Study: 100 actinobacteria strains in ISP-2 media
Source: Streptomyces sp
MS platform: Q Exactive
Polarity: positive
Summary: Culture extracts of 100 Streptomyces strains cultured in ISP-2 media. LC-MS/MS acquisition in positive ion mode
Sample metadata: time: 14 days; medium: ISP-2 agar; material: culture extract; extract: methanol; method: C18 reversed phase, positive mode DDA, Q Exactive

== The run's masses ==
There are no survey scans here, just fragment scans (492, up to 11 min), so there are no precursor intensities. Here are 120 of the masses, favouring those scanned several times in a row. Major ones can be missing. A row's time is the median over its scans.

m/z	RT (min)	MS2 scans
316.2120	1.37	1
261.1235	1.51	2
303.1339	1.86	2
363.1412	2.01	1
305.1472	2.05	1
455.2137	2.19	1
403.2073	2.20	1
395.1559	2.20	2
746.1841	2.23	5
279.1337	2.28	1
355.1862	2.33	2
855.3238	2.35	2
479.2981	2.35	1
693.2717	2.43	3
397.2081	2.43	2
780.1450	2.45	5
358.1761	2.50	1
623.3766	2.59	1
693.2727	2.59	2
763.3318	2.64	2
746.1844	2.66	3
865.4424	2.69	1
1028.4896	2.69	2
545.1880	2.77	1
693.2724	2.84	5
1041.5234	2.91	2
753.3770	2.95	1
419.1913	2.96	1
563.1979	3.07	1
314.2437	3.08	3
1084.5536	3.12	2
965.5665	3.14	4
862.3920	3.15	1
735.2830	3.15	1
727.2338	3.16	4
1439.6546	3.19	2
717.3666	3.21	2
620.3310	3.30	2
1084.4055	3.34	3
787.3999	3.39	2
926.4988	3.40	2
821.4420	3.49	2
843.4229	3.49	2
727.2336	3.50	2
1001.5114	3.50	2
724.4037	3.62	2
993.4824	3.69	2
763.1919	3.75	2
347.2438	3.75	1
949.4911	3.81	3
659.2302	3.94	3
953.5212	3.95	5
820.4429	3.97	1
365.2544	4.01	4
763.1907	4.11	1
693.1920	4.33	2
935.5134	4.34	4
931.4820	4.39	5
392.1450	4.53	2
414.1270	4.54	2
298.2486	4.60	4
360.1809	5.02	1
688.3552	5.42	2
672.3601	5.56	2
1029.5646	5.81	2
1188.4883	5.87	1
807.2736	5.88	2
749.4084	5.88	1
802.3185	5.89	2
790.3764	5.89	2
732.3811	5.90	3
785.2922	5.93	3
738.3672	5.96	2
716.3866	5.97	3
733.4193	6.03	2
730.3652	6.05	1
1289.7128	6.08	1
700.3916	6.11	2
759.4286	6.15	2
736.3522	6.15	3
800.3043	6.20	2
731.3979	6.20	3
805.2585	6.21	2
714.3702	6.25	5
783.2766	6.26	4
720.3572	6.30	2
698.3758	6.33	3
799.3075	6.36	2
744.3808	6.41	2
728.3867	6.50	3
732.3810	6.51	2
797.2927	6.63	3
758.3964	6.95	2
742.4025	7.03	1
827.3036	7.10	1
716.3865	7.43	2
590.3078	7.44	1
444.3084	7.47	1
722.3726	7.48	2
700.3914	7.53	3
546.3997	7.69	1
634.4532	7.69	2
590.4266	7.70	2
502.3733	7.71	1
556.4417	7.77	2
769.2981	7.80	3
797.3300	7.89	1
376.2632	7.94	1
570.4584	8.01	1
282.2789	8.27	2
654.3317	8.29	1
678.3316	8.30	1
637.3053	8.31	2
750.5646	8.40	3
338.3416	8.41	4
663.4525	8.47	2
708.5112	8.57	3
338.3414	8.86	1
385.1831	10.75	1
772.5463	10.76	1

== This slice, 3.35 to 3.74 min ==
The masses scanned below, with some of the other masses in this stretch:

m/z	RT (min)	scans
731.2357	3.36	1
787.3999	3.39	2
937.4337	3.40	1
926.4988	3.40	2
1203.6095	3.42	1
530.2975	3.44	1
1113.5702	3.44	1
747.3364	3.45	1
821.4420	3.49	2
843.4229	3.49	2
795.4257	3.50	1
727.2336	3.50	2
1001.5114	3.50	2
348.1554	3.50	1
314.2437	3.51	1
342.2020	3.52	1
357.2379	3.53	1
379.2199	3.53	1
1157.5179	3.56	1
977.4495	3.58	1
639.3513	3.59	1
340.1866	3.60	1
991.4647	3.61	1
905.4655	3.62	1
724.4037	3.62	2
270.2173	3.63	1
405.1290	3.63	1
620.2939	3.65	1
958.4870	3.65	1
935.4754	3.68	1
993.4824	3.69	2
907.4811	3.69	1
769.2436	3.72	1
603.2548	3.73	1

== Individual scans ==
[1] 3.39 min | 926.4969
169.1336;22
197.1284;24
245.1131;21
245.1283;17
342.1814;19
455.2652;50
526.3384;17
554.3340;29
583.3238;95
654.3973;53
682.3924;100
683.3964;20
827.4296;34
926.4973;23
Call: [M+H]+ of C45H67N9O12; a weak lead is CCC(C)C(NC(=O)C(Cc1ccccc1)NC(=O)C1CCCN1C(=O)C1CCCN1C(=O)C(N)C(C)C)C(=O)NC(CCC(N)=O)C(=O)N1CCCC1C(=O)NC(CCC(=O)O)C(=O)O or something close to it. (p = 0.51).
Assigned peaks:
169.1336 C9H17N2O+
197.1284 C10H17N2O2+
245.1131 C10H17N2O5+
245.1283 C14H17N2O2+
342.1814 C19H24N3O3+
827.4296 C40H59N8O11+ loss of C5H9NO
926.4973 C45H68N9O12+ (precursor)

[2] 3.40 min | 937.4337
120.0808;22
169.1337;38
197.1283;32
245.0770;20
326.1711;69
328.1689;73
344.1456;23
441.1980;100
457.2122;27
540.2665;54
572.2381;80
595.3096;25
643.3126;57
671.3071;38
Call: Low-mass fragments fit 169.1337 C9H17N2O+, 120.0808 C8H10N+. Often a marker: 120.0808 (phenylalanine immonium); isomers are possible.

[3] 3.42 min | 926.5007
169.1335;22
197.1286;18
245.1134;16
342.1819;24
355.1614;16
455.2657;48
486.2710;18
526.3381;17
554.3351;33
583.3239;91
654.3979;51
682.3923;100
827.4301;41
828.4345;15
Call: [M+H]+ of C45H67N9O12; a weak lead is CCC(C)C(NC(=O)C(Cc1ccccc1)NC(=O)C1CCCN1C(=O)C1CCCN1C(=O)C(N)C(C)C)C(=O)NC(CCC(N)=O)C(=O)N1CCCC1C(=O)NC(CCC(=O)O)C(=O)O or something close to it. (p = 0.51).
Assigned peaks:
169.1335 C9H17N2O+
197.1286 C10H17N2O2+
342.1819 C19H24N3O3+
827.4301 C40H59N8O11+ loss of C5H9NO

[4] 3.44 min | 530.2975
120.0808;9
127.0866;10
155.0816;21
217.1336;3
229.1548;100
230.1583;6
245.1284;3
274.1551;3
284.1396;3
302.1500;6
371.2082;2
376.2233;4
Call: C27H40N5O6+; most likely C27H39N5O6 as [M+H]+. No structure assigned. (p = 0.98). Class: Polypeptides.
Possible structures for C27H39N5O6 [M+H]+ (probability):
0.49 CCC(C)C(NC(=O)C1CCCN1C(=O)C(Cc1ccccc1)NC(=O)C1CCCN1C(=O)CN)C(=O)O
0.21 CC(C)CC(NC(=O)C1CCCN1C(=O)C(Cc1ccccc1)NC(=O)C1CCCN1C(=O)CN)C(=O)O
0.30 not listed
Assigned peaks:
120.0808 C8H10N+
127.0866 C6H11N2O+
155.0816 C7H11N2O2+
229.1548 C11H21N2O3+
302.1500 C16H20N3O3+

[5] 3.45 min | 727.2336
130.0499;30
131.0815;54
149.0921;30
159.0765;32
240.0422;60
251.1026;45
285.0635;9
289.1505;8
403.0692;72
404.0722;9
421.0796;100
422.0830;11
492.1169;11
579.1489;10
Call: Low-mass fragments fit 159.0765 C6H11N2O3+, 149.0921 C5H13N2O3+, 131.0815 C5H11N2O2+, 130.0499 C5H8NO3+. Tentative formulas, best first: C35H39N2O15+ 0.13.

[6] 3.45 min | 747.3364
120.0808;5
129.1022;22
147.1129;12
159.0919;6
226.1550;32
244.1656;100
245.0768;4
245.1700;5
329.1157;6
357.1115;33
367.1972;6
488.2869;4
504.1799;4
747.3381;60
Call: Low-mass fragments fit 159.0919 C10H11N2+, 147.1129 C6H15N2O2+.

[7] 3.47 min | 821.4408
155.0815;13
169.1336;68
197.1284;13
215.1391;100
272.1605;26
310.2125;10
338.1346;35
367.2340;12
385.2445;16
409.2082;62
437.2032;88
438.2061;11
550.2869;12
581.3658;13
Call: C38H61N8O12+; most likely C38H60N8O12 as [M+H]+. No structure assigned. (p = 0.93). Class: Polypeptides.
Possible structures for C38H60N8O12 [M+H]+ (probability):
0.20 CC(C)CC(NC(=O)C(NC(=O)C1CCCN1C(=O)C(CCC(=O)O)NC(=O)C1CCC(=O)N1)C(C)C)C(=O)NCC(=O)N1CCCC1C(=O)NC(C(=O)O)C(C)C (in silico)
0.80 not listed
Assigned peaks:
155.0815 C7H11N2O2+
169.1336 C9H17N2O+
197.1284 C10H17N2O2+
215.1391 C10H19N2O3+
310.2125 C16H28N3O3+

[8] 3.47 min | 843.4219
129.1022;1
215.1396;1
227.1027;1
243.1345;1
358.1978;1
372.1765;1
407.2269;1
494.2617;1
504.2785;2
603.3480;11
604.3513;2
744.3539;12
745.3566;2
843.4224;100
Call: Elutes with scan 7, and together they fit one molecule, C38H60N8O12, as [M+H]+ there and [M+Na]+ here. The ion is then C38H60N8NaO12+.
Assigned peaks:
129.1022 C6H13N2O+
843.4224 C38H60N8NaO12+ (precursor)

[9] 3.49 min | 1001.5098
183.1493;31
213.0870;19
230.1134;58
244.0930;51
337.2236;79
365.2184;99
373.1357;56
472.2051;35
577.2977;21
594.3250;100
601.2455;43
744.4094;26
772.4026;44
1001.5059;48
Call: C50H69N10O12+; most likely C50H68N10O12 as [M+H]+. No structure assigned. (p = 0.88). Class: Carboxylic acids and derivatives. This scan alone may not settle the call.
Possible structures for C50H68N10O12 [M+H]+ (probability):
0.31 CCC(C)C(NC(=O)C1CCCN1C(=O)CNC(=O)C1CCCN1C(=O)C(Cc1ccccc1)NC(=O)C1CCCN1C(=O)C(N)Cc1ccc(O)cc1)C(=O)N1CCCC1C(=O)NC(CC(N)=O)C(=O)O
0.69 not listed
Assigned peaks:
183.1493 C10H19N2O+
213.0870 C9H13N2O4+
230.1134 C9H16N3O4+
1001.5059 C50H69N10O12+ (precursor)

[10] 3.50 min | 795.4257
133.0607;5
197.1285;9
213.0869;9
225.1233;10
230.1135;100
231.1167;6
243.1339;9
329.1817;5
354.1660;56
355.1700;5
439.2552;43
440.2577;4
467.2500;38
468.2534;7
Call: C36H59N8O12+; most likely C36H58N8O12 as [M+H]+. No structure assigned. (p = 0.77).
Possible structures for C36H58N8O12 [M+H]+ (probability):
0.08 CCC(C)C(NC(=O)C(CCC(=O)O)NC(=O)C(CC(C)C)NC(=O)C1CCC(=O)N1)C(=O)NC(C(=O)N1CCCC1C(=O)NC(CC(N)=O)C(=O)O)C(C)C (in silico)
0.03 CCC(C)C(NC(=O)C1CCC(=O)N1)C(=O)NC(CCC(=O)O)C(=O)NC(C(=O)NC(C(=O)N1CCCC1C(=O)NC(CC(N)=O)C(=O)O)C(C)C)C(C)CC (in silico)
0.89 not listed
Assigned peaks:
133.0607 C4H9N2O3+
197.1285 C10H17N2O2+
213.0869 C9H13N2O4+
225.1233 C11H17N2O3+
230.1135 C9H16N3O4+
243.1339 C11H19N2O4+

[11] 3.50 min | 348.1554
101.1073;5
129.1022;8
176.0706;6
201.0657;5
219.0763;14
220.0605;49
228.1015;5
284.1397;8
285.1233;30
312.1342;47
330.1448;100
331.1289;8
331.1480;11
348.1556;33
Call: C17H22N3O5+; most likely C17H21N3O5 as [M+H]+. No structure assigned. (p = 0.96).
Assigned peaks:
101.1073 C5H13N2+
129.1022 C6H13N2O+
176.0706 C10H10NO2+ loss of C7H12N2O3
201.0657 C11H9N2O2+ loss of C6H13NO3
219.0763 C11H11N2O3+ loss of C6H11NO2
220.0605 C11H10NO4+ loss of C6H12N2O
228.1015 C14H14NO2+ loss of C3H8N2O3
284.1397 C16H18N3O2+ loss of CH2O2 + H2O
285.1233 C16H17N2O3+ loss of CH5NO2
312.1342 C17H18N3O3+ loss of 2 H2O
330.1448 C17H20N3O4+ loss of H2O
331.1289 C17H19N2O5+ loss of NH3
348.1556 C17H22N3O5+ (precursor)

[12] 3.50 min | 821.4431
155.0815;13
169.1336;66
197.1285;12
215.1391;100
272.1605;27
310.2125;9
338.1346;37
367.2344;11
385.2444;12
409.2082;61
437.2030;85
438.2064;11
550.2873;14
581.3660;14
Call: C38H61N8O12+; most likely C38H60N8O12 as [M+H]+. No structure assigned. (p = 0.92).
Possible structures for C38H60N8O12 [M+H]+ (probability):
0.20 CC(C)CC(NC(=O)C(NC(=O)C1CCCN1C(=O)C(CCC(=O)O)NC(=O)C1CCC(=O)N1)C(C)C)C(=O)NCC(=O)N1CCCC1C(=O)NC(C(=O)O)C(C)C (in silico)
0.80 not listed
Assigned peaks:
155.0815 C7H11N2O2+
169.1336 C9H17N2O+
197.1285 C10H17N2O2+
215.1391 C10H19N2O3+
310.2125 C16H28N3O3+

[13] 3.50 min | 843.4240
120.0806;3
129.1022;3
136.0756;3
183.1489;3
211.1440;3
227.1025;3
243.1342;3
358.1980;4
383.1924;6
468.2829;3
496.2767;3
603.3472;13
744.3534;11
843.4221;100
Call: Appears at about the same time as scan 7, and the two masses fit one molecule, C38H60N8O12, as [M+H]+ there and [M+Na]+ here. That would make the ion C38H60N8NaO12+.
Assigned peaks:
120.0806 C8H10N+
129.1022 C6H13N2O+
136.0756 C8H10NO+
183.1489 C10H19N2O+
211.1440 C11H19N2O2+
843.4221 C38H60N8NaO12+ (precursor)

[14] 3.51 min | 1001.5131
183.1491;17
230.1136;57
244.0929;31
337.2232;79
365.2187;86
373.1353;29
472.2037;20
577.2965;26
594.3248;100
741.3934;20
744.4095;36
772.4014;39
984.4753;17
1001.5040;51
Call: [M+H]+ of C50H68N10O12; a weak lead is CCC(C)C(NC(=O)C1CCCN1C(=O)CNC(=O)C1CCCN1C(=O)C(Cc1ccccc1)NC(=O)C1CCCN1C(=O)C(N)Cc1ccc(O)cc1)C(=O)N1CCCC1C(=O)NC(CC(N)=O)C(=O)O or something close to it. (p = 0.50). Class: Carboxylic acids and derivatives.
Possible structures for C50H68N10O12 [M+H]+ (probability):
0.38 CCC(C)C(NC(=O)C1CCCN1C(=O)CNC(=O)C1CCCN1C(=O)C(Cc1ccccc1)NC(=O)C1CCCN1C(=O)C(N)Cc1ccc(O)cc1)C(=O)N1CCCC1C(=O)NC(CC(N)=O)C(=O)O
0.62 not listed
Assigned peaks:
183.1491 C10H19N2O+
1001.5040 C50H69N10O12+ (precursor)

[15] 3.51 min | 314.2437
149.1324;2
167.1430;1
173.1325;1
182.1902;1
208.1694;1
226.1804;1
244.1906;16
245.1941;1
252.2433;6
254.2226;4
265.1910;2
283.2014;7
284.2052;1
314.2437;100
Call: Best ion formula, uncertain: C16H32N3O3+. This scan alone may not settle the call. (p = 0.71).
Assigned peaks:
149.1324 C11H17+ loss of C5H15N3O3
167.1430 C11H19O+ loss of C5H13N3O2
173.1325 C13H17+
182.1902 C12H24N+ loss of C4H8N2O3
208.1694 C13H22NO+ loss of C3H10N2O2
244.1906 C13H26NO3+ loss of C3H6N2
252.2433 C15H30N3+ loss of CH2O3
254.2226 C14H28N3O+ loss of C2H4O2
265.1910 C15H25N2O2+
283.2014 C15H27N2O3+ loss of CH5N
314.2437 C16H32N3O3+ (precursor)

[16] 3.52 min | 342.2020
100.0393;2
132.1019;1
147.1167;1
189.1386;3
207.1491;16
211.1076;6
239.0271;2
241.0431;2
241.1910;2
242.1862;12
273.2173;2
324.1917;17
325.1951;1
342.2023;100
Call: Best ion formula, uncertain: C16H28N3O5+. (p = 0.83).
Assigned peaks:
100.0393 C4H6NO2+
132.1019 C6H14NO2+
147.1167 C11H15+ loss of C5H13N3O5
189.1386 C12H17N2+ loss of C4H11NO5
207.1491 C12H19N2O+ loss of C4H9NO4
211.1076 C10H15N2O3+ loss of C6H13NO2
241.1910 C13H25N2O2+ loss of C3H3NO3
242.1862 C12H24N3O2+ loss of C4H4O3
324.1917 C16H26N3O4+ loss of H2O
342.2023 C16H28N3O5+ (precursor)

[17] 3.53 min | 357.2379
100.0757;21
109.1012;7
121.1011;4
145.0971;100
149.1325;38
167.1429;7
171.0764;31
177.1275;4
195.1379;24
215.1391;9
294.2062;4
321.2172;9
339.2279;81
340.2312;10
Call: C18H33N2O5+; most likely C18H32N2O5 as [M+H]+. No structure assigned. (p = 0.84).
Assigned peaks:
100.0757 C5H10NO+
109.1012 C8H13+
145.0971 C6H13N2O2+
149.1325 C11H17+
167.1429 C11H19O+ loss of C7H14N2O4
171.0764 C7H11N2O3+ loss of C11H22O2
177.1275 C12H17O+ loss of C6H16N2O4
195.1379 C12H19O2+ loss of C6H14N2O3
215.1391 C10H19N2O3+ loss of C8H14O2
294.2062 C17H28NO3+ loss of CH5NO2
321.2172 C18H29N2O3+ loss of 2 H2O
339.2279 C18H31N2O4+ loss of H2O

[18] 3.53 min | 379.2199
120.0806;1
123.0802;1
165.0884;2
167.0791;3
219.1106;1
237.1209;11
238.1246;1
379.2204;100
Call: Appears at about the same time as scan 17, and together they fit one molecule, C18H32N2O5, as [M+H]+ there and [M+Na]+ here. So this ion is probably C18H32N2NaO5+.
Assigned peaks:
120.0806 C8H10N+
123.0802 C8H11O+
165.0884 C8H14NaO2+
167.0791 C6H12N2NaO2+
219.1106 C10H16N2NaO2+ loss of C8H16O3
237.1209 C10H18N2NaO3+ loss of C8H14O2
379.2204 C18H32N2NaO5+ (precursor)

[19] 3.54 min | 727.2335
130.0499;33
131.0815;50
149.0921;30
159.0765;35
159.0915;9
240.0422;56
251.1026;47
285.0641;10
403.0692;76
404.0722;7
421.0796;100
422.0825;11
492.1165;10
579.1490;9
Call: Low-mass fragments fit 159.0915 C10H11N2+, 159.0765 C6H11N2O3+, 149.0921 C5H13N2O3+, 131.0815 C5H11N2O2+, 130.0499 C5H8NO3+. Tentative formulas, best first: C35H39N2O15+ 0.12.

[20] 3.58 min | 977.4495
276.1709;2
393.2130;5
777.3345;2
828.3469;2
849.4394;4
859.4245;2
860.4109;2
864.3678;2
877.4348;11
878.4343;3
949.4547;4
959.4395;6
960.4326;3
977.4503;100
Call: Mass differences fit H2O to 959.4395, CO to 949.4547.

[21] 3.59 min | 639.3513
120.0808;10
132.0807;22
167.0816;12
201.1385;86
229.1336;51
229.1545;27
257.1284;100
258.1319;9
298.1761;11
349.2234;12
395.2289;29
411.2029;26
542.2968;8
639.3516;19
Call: C33H47N6O7+; most likely C33H46N6O7 as [M+H]+. No structure assigned. (p = 0.94).
Assigned peaks:
120.0808 C8H10N+
132.0807 C9H10N+
167.0816 C8H11N2O2+
201.1385 C13H17N2+
229.1336 C14H17N2O+
229.1545 C11H21N2O3+
257.1284 C15H17N2O2+
298.1761 C14H24N3O4+
395.2289 C19H31N4O5+
411.2029 C22H27N4O4+
542.2968 C28H40N5O6+ loss of C5H7NO
639.3516 C33H47N6O7+ (precursor)

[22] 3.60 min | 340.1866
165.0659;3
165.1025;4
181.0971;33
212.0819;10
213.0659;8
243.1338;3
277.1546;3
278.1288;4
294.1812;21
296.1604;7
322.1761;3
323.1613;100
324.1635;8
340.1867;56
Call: C16H26N3O5+; most likely C16H25N3O5 as [M+H]+. No structure assigned. (p = 0.71).
Assigned peaks:
181.0971 C9H13N2O2+ loss of C7H13NO3
294.1812 C15H24N3O3+ loss of CH2O2
296.1604 C14H22N3O4+ loss of C2H4O
323.1613 C16H23N2O5+ loss of NH3
340.1867 C16H26N3O5+ (precursor)

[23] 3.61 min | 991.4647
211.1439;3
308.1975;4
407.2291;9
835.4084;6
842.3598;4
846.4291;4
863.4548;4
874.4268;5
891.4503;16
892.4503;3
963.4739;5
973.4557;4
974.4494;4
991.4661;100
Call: Mass differences fit H2O to 973.4557, CO to 963.4739.

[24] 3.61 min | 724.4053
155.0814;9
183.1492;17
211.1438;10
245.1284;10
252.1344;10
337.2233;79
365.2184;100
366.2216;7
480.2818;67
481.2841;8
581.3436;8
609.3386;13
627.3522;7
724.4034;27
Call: C37H54N7O8+; most likely C37H53N7O8 as [M+H]+. No structure assigned. (p = 0.98). Class: Polypeptides.
Possible structures for C37H53N7O8 [M+H]+ (probability):
0.15 CCC(C)C(NC(=O)C1CCCN1C(=O)CNC(=O)C1CCCN1C(=O)C(Cc1ccccc1)NC(=O)C1CCCN1)C(=O)N1CCCC1C(=O)O (in silico)
0.03 CC(C)CC(NC(=O)C1CCCN1C(=O)CNC(=O)C1CCCN1C(=O)C(Cc1ccccc1)NC(=O)C1CCCN1)C(=O)N1CCCC1C(=O)O (in silico)
0.82 not listed
Assigned peaks:
155.0814 C7H11N2O2+
183.1492 C10H19N2O+
211.1438 C11H19N2O2+
245.1284 C14H17N2O2+
252.1344 C12H18N3O3+
480.2818 C23H38N5O6+
581.3436 C31H45N6O5+ loss of C6H9NO3
609.3386 C32H45N6O6+ loss of C5H9NO2
627.3522 C32H47N6O7+ loss of C5H7NO
724.4034 C37H54N7O8+ (precursor)

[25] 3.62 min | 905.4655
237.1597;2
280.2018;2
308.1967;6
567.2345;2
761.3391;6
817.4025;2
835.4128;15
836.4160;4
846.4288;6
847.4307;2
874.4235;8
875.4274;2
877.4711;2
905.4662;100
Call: Mass differences fit CO to 877.4711, CH5N to 874.4235.

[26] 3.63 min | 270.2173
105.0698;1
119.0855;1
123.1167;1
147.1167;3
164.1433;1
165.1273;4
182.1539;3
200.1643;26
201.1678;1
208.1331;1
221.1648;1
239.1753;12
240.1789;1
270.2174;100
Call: Mass differences fit CH5N to 239.1753. Tentative formulas, best first: C14H28N3O2+ 0.76. The first would be C14H27N3O2 as [M+H]+. Under C14H28N3O2+: assigned ions: 239.1753 C13H23N2O2+, 200.1643 C11H22NO2+, 182.1539 C11H20NO+, 165.1273 C11H17O+, 147.1167 C11H15+.

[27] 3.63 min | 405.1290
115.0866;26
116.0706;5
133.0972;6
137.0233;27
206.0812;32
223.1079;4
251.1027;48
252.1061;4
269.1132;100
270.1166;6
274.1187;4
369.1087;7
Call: [M+H]+ of C19H20N2O8; a weak lead is methyl (2S)-2,4-bis[(2,3-dihydroxybenzoyl)amino]butanoate, COC(=O)C(CCNC(=O)c1cccc(O)c1O)NC(=O)c1cccc(O)c1O or something close to it. (p = 0.51).
Possible structures for C19H20N2O8 [M+H]+ (probability):
0.37 methyl (2S)-2,4-bis[(2,3-dihydroxybenzoyl)amino]butanoate, COC(=O)C(CCNC(=O)c1cccc(O)c1O)NC(=O)c1cccc(O)c1O
0.23 2,5-bis[(2,3-dihydroxybenzoyl)amino]pentanoic acid, O=C(NCCCC(NC(=O)c1cccc(O)c1O)C(=O)O)c1cccc(O)c1O
0.40 not listed
Assigned peaks:
115.0866 C5H11N2O+
116.0706 C5H10NO2+
133.0972 C5H13N2O2+
137.0233 C7H5O3+
206.0812 C11H12NO3+ loss of C8H9NO5
251.1027 C12H15N2O4+ loss of C7H6O4
269.1132 C12H17N2O5+ loss of C7H4O3
369.1087 C19H17N2O6+ loss of 2 H2O

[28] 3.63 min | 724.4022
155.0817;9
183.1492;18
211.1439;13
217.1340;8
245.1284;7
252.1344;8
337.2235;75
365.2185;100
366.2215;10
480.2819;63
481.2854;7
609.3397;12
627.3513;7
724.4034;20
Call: C37H54N7O8+; most likely C37H53N7O8 as [M+H]+. No structure assigned. (p = 0.97). Class: Polypeptides.
Possible structures for C37H53N7O8 [M+H]+ (probability):
0.15 CCC(C)C(NC(=O)C1CCCN1C(=O)CNC(=O)C1CCCN1C(=O)C(Cc1ccccc1)NC(=O)C1CCCN1)C(=O)N1CCCC1C(=O)O (in silico)
0.03 CC(C)CC(NC(=O)C1CCCN1C(=O)CNC(=O)C1CCCN1C(=O)C(Cc1ccccc1)NC(=O)C1CCCN1)C(=O)N1CCCC1C(=O)O (in silico)
0.82 not listed
Assigned peaks:
155.0817 C7H11N2O2+
183.1492 C10H19N2O+
211.1439 C11H19N2O2+
217.1340 C13H17N2O+
245.1284 C14H17N2O2+
252.1344 C12H18N3O3+
480.2819 C23H38N5O6+
627.3513 C32H47N6O7+ loss of C5H7NO
724.4034 C37H54N7O8+ (precursor)

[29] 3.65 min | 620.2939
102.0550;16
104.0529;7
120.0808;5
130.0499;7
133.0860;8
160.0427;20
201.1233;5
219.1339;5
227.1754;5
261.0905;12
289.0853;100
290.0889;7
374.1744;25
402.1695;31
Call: Low-mass fragments fit 133.0860 C6H13O3+, 130.0499 C5H8NO3+, 102.0550 C4H8NO2+.

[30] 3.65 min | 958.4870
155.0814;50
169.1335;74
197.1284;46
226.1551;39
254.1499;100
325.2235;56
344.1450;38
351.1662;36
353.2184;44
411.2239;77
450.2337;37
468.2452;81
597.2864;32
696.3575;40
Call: Unassigned.

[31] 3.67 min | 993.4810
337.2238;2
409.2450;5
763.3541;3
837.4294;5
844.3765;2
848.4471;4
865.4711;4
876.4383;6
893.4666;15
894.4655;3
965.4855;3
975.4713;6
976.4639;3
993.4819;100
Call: Mass differences fit H2O to 975.4713, CO to 965.4855.

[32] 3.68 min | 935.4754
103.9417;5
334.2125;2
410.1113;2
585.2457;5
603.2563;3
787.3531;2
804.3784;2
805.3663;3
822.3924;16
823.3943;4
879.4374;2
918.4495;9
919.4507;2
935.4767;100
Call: Best ion formula, uncertain: C47H64N10NaO9+. (p = 0.51).
Assigned peaks:
804.3784 C41H51N9NaO7+ loss of C6H13NO2
918.4495 C47H61N9NaO9+ loss of NH3
935.4767 C47H64N10NaO9+ (precursor)

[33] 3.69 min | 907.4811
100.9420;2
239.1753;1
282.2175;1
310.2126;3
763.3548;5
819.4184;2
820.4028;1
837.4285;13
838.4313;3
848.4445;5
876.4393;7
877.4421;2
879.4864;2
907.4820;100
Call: Mass differences fit CO to 879.4864, CH5N to 876.4393.

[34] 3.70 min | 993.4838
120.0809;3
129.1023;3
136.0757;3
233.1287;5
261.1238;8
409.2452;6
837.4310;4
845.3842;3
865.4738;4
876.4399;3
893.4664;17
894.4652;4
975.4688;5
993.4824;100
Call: Best ion formula, uncertain: C54H66N8NaO9+. (p = 0.58).
Assigned peaks:
120.0809 C8H10N+
129.1023 C6H13N2O+
136.0757 C8H10NO+
233.1287 C13H17N2O2+
975.4688 C54H64N8NaO8+ loss of H2O
993.4824 C54H66N8NaO9+ (precursor)

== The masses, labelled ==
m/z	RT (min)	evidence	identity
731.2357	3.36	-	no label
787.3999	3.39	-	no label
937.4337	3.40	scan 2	no label
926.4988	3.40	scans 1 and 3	tentatively CCC(C)C(NC(=O)C(Cc1ccccc1)NC(=O)C1CCCN1C(=O)C1CCCN1C(=O)C(N)C(C)C)C(=O)NC(CCC(N)=O)C(=O)N1CCCC1C(=O)NC(CCC(=O)O)C(=O)O or an isomer, C45H67N9O12 [M+H]+
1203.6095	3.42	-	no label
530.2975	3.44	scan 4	probably C27H39N5O6 [M+H]+
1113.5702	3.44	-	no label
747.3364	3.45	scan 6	no label
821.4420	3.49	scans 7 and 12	probably C38H60N8O12 [M+H]+
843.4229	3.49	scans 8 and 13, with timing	probably [M+Na]+ of the molecule that gives 821.4420 (C38H60N8O12)
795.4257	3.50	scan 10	probably C36H58N8O12 [M+H]+
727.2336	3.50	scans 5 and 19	no label
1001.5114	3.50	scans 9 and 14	tentatively CCC(C)C(NC(=O)C1CCCN1C(=O)CNC(=O)C1CCCN1C(=O)C(Cc1ccccc1)NC(=O)C1CCCN1C(=O)C(N)Cc1ccc(O)cc1)C(=O)N1CCCC1C(=O)NC(CC(N)=O)C(=O)O or an isomer, C50H68N10O12 [M+H]+
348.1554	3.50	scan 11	probably C17H21N3O5 [M+H]+
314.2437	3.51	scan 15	tentatively C16H32N3O3+
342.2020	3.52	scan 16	tentatively C16H28N3O5+
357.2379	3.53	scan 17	probably C18H32N2O5 [M+H]+
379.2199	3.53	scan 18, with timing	probably [M+Na]+ of the molecule that gives 357.2379 (C18H32N2O5)
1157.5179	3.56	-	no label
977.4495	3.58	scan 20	no label
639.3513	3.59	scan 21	probably C33H46N6O7 [M+H]+
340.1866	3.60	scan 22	probably C16H25N3O5 [M+H]+
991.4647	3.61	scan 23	no label
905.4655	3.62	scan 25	no label
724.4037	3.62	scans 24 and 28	probably C37H53N7O8 [M+H]+
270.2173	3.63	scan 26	no label
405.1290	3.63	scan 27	tentatively methyl (2S)-2,4-bis[(2,3-dihydroxybenzoyl)amino]butanoate or an isomer, C19H20N2O8 [M+H]+
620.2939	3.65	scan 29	no label
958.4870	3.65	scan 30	no label
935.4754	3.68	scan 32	tentatively C47H64N10NaO9+
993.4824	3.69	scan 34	tentatively C54H66N8NaO9+
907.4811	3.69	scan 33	no label
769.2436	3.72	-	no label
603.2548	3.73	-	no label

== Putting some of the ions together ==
- At 3.49 min, 2 masses probably come from one molecule, C38H60N8O12: 821.4420 [M+H]+ and 843.4229 [M+Na]+.
- At 3.53 min, 2 masses probably come from one molecule, C18H32N2O5: 357.2379 [M+H]+ and 379.2199 [M+Na]+.